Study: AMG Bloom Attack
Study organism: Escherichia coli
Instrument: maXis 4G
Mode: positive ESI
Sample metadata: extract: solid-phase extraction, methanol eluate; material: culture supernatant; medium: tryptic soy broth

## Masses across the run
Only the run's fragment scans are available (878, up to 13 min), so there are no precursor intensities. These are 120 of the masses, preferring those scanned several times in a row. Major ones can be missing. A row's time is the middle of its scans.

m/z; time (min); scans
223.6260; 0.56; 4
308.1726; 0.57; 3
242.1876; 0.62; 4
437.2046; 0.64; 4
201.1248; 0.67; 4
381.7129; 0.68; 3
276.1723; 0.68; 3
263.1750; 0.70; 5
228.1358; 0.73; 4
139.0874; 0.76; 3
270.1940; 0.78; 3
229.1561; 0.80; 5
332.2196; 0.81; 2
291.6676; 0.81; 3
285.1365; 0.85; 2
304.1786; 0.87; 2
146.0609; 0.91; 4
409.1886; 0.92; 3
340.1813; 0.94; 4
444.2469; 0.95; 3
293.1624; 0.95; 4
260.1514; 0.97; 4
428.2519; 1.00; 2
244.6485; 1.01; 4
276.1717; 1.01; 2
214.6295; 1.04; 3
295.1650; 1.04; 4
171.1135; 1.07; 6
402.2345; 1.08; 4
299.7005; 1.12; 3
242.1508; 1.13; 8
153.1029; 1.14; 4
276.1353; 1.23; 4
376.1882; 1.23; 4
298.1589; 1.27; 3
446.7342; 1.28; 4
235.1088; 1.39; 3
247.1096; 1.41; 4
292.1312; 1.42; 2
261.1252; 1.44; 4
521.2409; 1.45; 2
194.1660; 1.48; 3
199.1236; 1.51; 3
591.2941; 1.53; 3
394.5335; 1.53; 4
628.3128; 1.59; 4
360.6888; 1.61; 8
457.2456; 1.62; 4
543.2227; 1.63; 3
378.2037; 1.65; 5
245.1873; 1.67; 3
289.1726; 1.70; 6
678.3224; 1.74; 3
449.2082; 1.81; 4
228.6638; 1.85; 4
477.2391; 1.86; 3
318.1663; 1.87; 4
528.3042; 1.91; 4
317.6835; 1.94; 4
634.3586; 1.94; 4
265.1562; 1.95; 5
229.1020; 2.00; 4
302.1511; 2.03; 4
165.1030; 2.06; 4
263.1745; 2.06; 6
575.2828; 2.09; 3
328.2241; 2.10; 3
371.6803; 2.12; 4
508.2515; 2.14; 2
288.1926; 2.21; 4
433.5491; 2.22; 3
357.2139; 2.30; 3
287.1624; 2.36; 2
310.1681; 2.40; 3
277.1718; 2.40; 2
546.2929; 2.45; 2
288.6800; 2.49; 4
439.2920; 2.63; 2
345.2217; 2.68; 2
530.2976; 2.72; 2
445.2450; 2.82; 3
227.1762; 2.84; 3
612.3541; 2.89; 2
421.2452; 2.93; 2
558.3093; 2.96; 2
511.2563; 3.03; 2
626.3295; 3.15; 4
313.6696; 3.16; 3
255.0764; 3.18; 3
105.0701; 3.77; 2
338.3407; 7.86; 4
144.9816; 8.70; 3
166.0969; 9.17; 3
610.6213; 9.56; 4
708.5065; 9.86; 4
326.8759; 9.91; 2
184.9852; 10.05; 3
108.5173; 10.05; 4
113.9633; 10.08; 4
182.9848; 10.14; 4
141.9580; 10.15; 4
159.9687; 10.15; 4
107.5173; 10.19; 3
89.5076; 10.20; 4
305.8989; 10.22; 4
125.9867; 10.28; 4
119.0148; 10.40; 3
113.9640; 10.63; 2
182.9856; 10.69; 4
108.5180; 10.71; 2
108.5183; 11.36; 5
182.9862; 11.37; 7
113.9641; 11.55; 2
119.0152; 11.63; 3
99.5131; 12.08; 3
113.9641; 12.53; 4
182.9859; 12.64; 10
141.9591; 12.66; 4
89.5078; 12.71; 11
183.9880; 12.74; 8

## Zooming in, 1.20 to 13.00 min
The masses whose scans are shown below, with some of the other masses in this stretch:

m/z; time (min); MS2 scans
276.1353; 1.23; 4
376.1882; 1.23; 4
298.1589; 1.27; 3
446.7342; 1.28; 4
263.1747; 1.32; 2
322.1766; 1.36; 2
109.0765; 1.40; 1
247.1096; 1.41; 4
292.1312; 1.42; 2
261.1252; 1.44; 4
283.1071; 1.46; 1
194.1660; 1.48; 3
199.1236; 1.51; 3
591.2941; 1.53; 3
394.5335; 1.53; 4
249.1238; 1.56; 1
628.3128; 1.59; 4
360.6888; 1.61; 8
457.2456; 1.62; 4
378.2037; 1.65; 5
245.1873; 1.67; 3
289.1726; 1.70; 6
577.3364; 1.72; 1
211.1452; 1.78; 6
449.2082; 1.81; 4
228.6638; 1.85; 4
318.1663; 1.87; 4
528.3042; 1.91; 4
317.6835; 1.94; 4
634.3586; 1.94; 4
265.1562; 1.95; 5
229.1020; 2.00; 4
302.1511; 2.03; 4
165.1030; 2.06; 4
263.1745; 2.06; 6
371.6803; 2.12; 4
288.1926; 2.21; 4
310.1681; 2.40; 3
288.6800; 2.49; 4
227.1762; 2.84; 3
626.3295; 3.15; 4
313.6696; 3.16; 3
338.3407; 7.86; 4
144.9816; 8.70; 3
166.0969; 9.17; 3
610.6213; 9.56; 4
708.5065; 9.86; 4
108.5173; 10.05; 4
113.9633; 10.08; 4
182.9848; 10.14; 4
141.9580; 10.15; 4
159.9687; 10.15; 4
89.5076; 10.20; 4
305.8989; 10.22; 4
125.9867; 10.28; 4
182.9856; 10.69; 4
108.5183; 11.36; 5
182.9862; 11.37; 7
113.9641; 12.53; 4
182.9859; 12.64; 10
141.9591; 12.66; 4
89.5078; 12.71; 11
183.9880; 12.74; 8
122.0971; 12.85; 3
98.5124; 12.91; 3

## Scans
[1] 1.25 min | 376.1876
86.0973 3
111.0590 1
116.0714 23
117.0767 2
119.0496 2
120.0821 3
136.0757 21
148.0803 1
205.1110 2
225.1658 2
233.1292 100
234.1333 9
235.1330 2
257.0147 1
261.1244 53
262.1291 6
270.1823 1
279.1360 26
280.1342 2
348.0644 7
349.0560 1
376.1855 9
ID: Likely Pro-Tyr-Pro, O=C(NC(Cc1ccc(O)cc1)C(=O)N1CCCC1C(=O)O)C1CCCN1 or a close isomer (C19H25N3O5, [M+H]+). (p = 0.74).
Peaks: 116.0714 C5H10NO2+ | 136.0757 C8H10NO+ | 233.1292 C13H17N2O2+ | 261.1244 C14H17N2O3+ | 376.1855 C19H26N3O5+ (precursor)

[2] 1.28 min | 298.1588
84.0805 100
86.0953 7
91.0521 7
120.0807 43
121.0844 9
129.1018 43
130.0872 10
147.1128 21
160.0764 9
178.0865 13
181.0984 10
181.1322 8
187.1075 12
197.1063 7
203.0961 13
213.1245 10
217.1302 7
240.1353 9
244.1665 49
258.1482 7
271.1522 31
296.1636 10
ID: Fragments with one fitting formula: 130.0872 C6H12NO2+, 120.0807 C8H10N+, 86.0953 C5H12N+, 84.0805 C5H10N+. Often a marker: 120.0807 (phenylalanine immonium), 84.0805 (lysine or pipecolate immonium); isomers are possible. Formula: undetermined. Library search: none.

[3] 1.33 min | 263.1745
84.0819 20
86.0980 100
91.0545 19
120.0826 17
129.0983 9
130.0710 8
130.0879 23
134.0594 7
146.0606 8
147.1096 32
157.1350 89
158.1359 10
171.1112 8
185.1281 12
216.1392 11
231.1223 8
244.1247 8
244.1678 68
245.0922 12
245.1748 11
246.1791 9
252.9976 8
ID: Mass differences fit C6H6 to 185.1281. Fragments with one fitting formula: 91.0545 C7H7+, 84.0819 C5H10N+. Often a marker: 91.0545 (benzyl or tropylium), 84.0819 (lysine or pipecolate immonium); isomers are possible. Formula: undetermined. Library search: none.

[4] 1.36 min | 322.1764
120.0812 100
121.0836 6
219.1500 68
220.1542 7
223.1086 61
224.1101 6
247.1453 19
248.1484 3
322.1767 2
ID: Likely Val-Phe-Gly, CC(C)C(N)C(=O)NC(Cc1ccccc1)C(=O)NCC(=O)O or a close isomer (C16H23N3O4, [M+H]+). (p = 0.79). Class: Polypeptides.
Peaks: 120.0812 C8H10N+ | 219.1500 C13H19N2O+ | 223.1086 C11H15N2O3+ (C5H9NO lost) | 247.1453 C14H19N2O2+ (C2H5NO2 lost) | 322.1767 C16H24N3O4+ (precursor)

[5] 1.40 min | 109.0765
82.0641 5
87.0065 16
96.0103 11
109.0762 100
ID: Likely formula C6H8N2 ([M+H]+, ion C6H9N2+).

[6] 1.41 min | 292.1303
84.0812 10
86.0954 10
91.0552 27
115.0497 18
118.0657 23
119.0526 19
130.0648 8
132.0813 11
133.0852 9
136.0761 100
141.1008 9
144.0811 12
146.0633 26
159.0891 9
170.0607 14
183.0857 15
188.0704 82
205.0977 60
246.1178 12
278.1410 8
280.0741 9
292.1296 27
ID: Likely NC(CO)C(=O)NC(Cc1c[nH]c2ccccc12)C(=O)O or a close isomer (C14H17N3O4, [M+H]+). (p = 0.70). Class: Carboxylic acids and derivatives.
Peaks: 84.0812 C5H10N+ | 86.0954 C5H12N+ | 91.0552 C7H7+ | 115.0497 C4H7N2O2+ | 118.0657 C8H8N+ | 130.0648 C9H8N+ | 132.0813 C9H10N+ | 136.0761 C8H10NO+ | 141.1008 C7H13N2O+ | 144.0811 C10H10N+ | 170.0607 C11H8NO+ | 188.0704 C11H10NO2+ | 205.0977 C11H13N2O2+ (C3H5NO2 lost) | 292.1296 C14H18N3O4+ (precursor)

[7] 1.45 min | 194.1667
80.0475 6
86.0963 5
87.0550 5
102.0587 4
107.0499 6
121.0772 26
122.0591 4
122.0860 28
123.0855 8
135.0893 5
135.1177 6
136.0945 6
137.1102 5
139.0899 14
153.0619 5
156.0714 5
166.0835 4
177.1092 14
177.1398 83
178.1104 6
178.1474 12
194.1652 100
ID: Likely formula C11H19N3 ([M+H]+, ion C11H20N3+). A better scan would help confirm this. (p = 0.91).
Peaks: 86.0963 C5H12N+ | 121.0772 C7H9N2+ (C4H11N lost) | 135.1177 C10H15+ (CH5N3 lost) | 177.1398 C11H17N2+ (NH3 lost) | 194.1652 C11H20N3+ (precursor)

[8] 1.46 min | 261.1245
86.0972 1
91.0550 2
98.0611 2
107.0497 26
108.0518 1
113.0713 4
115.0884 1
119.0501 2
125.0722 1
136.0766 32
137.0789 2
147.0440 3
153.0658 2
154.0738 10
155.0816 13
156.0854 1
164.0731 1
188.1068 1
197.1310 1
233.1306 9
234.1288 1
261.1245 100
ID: Putatively cyclo(tyrosyl-prolyl) (C14H16N2O3, [M+H]+): N1=C(O)C2CCCN2C(=O)C1Cc1ccc(O)cc1 Stereochemistry is not determined.
Peaks: 91.0550 C7H7+ benzyl/tropylium | 98.0611 C5H8NO+ | 107.0497 C7H7O+ hydroxybenzyl | 113.0713 C5H9N2O+ | 119.0501 C8H7O+ | 125.0722 C6H9N2O+ | 136.0766 C8H10NO+ tyrosine immonium | 147.0440 C9H7O2+ | 153.0658 C7H9N2O2+ | 155.0816 C7H11N2O2+ | 188.1068 C12H14NO+ (C2H3NO2 lost) | 261.1245 C14H17N2O3+ (precursor)

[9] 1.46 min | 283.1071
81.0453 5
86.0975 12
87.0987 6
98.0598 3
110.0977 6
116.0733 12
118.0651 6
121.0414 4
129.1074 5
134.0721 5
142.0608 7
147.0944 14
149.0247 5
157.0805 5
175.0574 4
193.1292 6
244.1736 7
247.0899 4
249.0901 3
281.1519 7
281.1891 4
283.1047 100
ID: Comes out with scan 8, and together they fit one molecule, C14H16N2O3, as [M+H]+ there and [M+Na]+ here. That would make the ion C14H16N2NaO3+.

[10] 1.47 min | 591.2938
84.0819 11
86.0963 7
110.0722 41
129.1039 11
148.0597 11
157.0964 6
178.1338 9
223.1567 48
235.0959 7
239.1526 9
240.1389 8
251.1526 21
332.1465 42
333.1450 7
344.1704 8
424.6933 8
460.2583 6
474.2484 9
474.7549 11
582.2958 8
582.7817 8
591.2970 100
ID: Fragments with one fitting formula: 86.0963 C5H12N+, 84.0819 C5H10N+. Often a marker: 84.0819 (lysine or pipecolate immonium); isomers are possible. Formula: undetermined. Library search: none.

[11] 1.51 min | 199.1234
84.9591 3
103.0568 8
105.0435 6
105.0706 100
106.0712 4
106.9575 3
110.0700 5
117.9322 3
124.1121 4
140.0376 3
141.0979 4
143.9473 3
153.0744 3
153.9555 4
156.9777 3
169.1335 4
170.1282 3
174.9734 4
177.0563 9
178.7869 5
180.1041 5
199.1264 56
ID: Formula candidates: C13H15N2+, score 0.70. The first would be C13H14N2 as [M+H]+. If C13H15N2+: fragments: 105.0706 C8H9+, 105.0435 C6H5N2+. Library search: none.

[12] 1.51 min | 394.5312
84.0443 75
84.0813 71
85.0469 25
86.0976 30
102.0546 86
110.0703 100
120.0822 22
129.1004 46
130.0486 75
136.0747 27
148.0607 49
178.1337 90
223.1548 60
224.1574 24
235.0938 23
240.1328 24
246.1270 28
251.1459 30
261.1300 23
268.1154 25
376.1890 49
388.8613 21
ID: Fragments with one fitting formula: 102.0546 C4H8NO2+, 86.0976 C5H12N+, 84.0813 C5H10N+. Often a marker: 86.0976 (leucine or isoleucine immonium), 84.0813 (lysine or pipecolate immonium); isomers are possible. Formula: undetermined. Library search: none.

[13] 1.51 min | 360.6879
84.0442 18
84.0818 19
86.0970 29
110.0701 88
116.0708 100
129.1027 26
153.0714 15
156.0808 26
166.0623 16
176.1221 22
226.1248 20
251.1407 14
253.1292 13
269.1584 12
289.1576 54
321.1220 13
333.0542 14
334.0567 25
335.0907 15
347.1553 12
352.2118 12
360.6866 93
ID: Fragments with one fitting formula: 156.0808 C11H10N+, 116.0708 C5H10NO2+, 86.0970 C5H12N+, 84.0818 C5H10N+. Often a marker: 86.0970 (leucine or isoleucine immonium), 84.0818 (lysine or pipecolate immonium); isomers are possible. Formula: undetermined. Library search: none.

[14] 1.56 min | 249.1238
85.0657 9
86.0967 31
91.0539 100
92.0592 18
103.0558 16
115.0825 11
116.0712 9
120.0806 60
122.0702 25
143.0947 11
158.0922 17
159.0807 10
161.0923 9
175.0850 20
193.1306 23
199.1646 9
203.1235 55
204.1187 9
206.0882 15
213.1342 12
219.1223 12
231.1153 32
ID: Ion formula probably C13H17N2O3+. (p = 0.60).
Peaks: 85.0657 C5H9O+ | 86.0967 C5H12N+ | 91.0539 C7H7+ | 116.0712 C5H10NO2+ | 120.0806 C8H10N+ | 159.0807 C11H11O+ (C2H6N2O2 lost) | 161.0923 C6H13N2O3+ (C7H4 lost) | 175.0850 C10H11N2O+ (C3H6O2 lost)

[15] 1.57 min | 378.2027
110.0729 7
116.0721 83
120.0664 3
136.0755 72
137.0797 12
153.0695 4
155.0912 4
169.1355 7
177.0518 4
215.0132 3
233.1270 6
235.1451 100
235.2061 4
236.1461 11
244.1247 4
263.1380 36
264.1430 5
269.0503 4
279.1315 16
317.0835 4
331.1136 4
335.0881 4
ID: [M+H]+ of C19H27N3O5; a weak lead is Tyr-Val-Pro, CC(C)C(NC(=O)C(N)Cc1ccc(O)cc1)C(=O)N1CCCC1C(=O)O or something close to it. (p = 0.68).
Peaks: 136.0755 C8H10NO+ | 233.1270 C13H17N2O2+ | 263.1380 C14H19N2O3+ | 279.1315 C14H19N2O4+ (C5H9NO lost)

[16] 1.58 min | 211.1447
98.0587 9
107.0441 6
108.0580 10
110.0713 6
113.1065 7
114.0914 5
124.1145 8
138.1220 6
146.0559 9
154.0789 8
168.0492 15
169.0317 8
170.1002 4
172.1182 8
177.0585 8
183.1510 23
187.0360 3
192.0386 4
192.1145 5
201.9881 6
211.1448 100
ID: Ion formula probably C11H19N2O2+. A better scan would help confirm this.

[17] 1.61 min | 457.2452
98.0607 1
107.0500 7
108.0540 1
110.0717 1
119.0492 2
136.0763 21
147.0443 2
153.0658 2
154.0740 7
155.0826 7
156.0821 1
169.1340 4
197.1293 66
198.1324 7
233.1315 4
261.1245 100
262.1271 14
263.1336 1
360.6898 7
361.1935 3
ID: [M+H]+ of C24H32N4O5; a weak lead is Mabetailiamide, CC(C)C1NC(=O)C2CCCN2C(=O)C(Cc2ccc(O)cc2)NC(=O)C2CCCN2C1=O or something close to it. (p = 0.60).
Peaks: 107.0500 C7H7O+ | 136.0763 C8H10NO+ | 155.0826 C7H11N2O2+ | 197.1293 C10H17N2O2+

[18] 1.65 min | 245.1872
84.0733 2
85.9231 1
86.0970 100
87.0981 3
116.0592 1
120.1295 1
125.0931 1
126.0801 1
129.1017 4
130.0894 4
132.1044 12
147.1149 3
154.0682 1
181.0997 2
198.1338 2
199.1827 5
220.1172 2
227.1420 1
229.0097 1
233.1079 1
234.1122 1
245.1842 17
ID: Likely formula C12H24N2O3 ([M+H]+, ion C12H25N2O3+). A better scan would help confirm this. (p = 0.84).
Candidates for C12H24N2O3 [M+H]+, with the chance of each: Leucylleucine, CC(C)CC(N)C(=O)NC(CC(C)C)C(=O)O (6%) | H-Leu-Ile-OH, CCC(C)C(NC(=O)C(N)CC(C)C)C(=O)O (4%) | not listed (90%)
Peaks: 86.0970 C5H12N+ | 129.1017 C6H13N2O+ | 245.1842 C12H25N2O3+ (precursor)

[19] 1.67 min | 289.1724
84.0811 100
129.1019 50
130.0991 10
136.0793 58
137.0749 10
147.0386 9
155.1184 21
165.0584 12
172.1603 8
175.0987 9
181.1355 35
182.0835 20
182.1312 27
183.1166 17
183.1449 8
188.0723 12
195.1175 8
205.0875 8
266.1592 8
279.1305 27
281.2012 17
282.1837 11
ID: Fragments with one fitting formula: 84.0811 C5H10N+. Often a marker: 84.0811 (lysine or pipecolate immonium); isomers are possible. Formula: undetermined. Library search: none.

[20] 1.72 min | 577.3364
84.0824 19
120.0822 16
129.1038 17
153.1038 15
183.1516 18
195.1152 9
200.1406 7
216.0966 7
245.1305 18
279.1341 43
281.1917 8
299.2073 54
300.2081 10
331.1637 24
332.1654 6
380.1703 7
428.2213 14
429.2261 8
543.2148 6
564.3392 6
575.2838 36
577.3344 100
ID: Likely formula C28H44N6O7 ([M+H]+, ion C28H45N6O7+). A better scan would help confirm this. (p = 0.72).
Peaks: 120.0822 C8H10N+ | 195.1152 C15H15+ | 216.0966 C8H14N3O4+ | 245.1305 C19H17+ | 299.2073 C14H27N4O3+ | 380.1703 C19H26NO7+ | 577.3344 C28H45N6O7+ (precursor)

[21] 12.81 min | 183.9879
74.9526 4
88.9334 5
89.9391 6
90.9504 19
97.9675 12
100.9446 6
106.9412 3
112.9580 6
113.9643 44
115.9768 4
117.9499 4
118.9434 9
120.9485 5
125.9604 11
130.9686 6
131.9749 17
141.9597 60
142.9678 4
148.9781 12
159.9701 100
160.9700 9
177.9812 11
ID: Reads as inorganic or metal-containing ion. (p = 0.80)

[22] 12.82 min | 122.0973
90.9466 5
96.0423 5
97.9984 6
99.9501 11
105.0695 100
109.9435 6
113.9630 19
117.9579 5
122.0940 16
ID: Composition C8H12N+; not identified further. (p = 0.96). Class: Benzene and substituted derivatives. A better scan would help confirm this.
Peaks: 105.0695 C8H9+ (NH3 lost)

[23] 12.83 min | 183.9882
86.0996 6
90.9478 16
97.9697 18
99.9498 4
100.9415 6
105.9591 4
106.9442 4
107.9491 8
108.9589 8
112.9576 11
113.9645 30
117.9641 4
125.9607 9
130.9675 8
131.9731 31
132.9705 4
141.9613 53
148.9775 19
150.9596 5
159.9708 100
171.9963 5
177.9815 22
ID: Reads as inorganic or metal-containing ion. (p = 0.80)

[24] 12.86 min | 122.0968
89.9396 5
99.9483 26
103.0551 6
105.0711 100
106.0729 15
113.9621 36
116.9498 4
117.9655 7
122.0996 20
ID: Composition C8H12N+; not identified further. A better scan would help confirm this. (p = 0.96).
Peaks: 105.0711 C8H9+ (NH3 lost)

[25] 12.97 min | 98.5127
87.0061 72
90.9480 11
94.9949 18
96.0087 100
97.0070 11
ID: Formula: undetermined. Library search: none.

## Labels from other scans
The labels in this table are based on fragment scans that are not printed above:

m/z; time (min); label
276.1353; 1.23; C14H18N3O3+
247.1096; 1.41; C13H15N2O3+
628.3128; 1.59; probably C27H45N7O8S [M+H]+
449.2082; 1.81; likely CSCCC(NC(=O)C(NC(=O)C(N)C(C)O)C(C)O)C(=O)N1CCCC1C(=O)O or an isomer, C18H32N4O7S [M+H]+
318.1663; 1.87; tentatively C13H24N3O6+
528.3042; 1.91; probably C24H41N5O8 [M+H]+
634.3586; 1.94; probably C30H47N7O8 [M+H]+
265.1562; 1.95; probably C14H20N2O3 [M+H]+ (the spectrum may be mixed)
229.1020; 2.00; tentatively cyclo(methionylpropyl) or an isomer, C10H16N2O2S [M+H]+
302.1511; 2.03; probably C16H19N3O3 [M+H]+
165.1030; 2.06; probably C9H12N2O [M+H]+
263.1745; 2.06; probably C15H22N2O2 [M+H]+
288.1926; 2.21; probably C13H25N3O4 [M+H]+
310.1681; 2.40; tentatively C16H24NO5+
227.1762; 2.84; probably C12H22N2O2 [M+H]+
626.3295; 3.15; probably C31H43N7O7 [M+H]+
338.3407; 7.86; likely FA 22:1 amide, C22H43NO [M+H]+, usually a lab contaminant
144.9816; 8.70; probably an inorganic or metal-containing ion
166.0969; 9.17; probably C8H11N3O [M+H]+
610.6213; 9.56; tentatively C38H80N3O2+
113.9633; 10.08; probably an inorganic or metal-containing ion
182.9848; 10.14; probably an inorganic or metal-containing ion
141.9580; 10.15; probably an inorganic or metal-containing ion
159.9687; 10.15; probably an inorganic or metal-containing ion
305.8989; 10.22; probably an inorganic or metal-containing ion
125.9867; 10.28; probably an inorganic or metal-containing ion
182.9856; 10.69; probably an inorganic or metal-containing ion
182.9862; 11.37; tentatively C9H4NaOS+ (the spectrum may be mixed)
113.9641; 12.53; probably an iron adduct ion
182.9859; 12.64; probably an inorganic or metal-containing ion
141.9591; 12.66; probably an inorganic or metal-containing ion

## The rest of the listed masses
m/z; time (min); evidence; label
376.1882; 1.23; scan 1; likely Pro-Tyr-Pro or an isomer, C19H25N3O5 [M+H]+
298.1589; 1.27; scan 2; unknown
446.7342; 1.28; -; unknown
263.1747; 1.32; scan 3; unknown
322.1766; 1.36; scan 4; likely Val-Phe-Gly or an isomer, C16H23N3O4 [M+H]+
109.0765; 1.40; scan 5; probably C6H8N2 [M+H]+
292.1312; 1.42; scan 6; likely NC(CO)C(=O)NC(Cc1c[nH]c2ccccc12)C(=O)O or an isomer, C14H17N3O4 [M+H]+
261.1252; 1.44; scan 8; putatively cyclo(tyrosyl-prolyl), C14H16N2O3 [M+H]+
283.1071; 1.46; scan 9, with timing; probably [M+Na]+ of the molecule that gives 261.1252 (putatively cyclo(tyrosyl-prolyl))
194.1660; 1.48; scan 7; probably C11H19N3 [M+H]+
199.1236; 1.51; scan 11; unknown
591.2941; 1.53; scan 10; unknown
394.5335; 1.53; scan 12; unknown
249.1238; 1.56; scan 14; tentatively C13H17N2O3+
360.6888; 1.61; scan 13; unknown
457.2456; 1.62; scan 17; tentatively Mabetailiamide or an isomer, C24H32N4O5 [M+H]+
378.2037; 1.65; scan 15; tentatively Tyr-Val-Pro or an isomer, C19H27N3O5 [M+H]+
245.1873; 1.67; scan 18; probably C12H24N2O3 [M+H]+
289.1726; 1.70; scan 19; unknown
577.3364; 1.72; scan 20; probably C28H44N6O7 [M+H]+
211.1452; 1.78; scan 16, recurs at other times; tentatively C11H19N2O2+ (perhaps background, or a peak's tail)
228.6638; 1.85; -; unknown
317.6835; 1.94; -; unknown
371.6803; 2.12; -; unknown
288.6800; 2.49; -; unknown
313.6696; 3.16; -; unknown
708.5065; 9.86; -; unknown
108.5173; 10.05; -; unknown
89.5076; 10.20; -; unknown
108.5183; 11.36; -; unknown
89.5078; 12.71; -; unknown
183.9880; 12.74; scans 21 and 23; probably an inorganic or metal-containing ion
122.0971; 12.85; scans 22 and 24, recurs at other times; probably C8H12N+ (perhaps background, or a peak's tail)
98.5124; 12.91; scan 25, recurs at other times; unknown (perhaps background, or a peak's tail)

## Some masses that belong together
- At 1.44 min, 2 masses probably come from one molecule, putatively cyclo(tyrosyl-prolyl) (C14H16N2O3): 261.1252 [M+H]+ and 283.1071 [M+Na]+.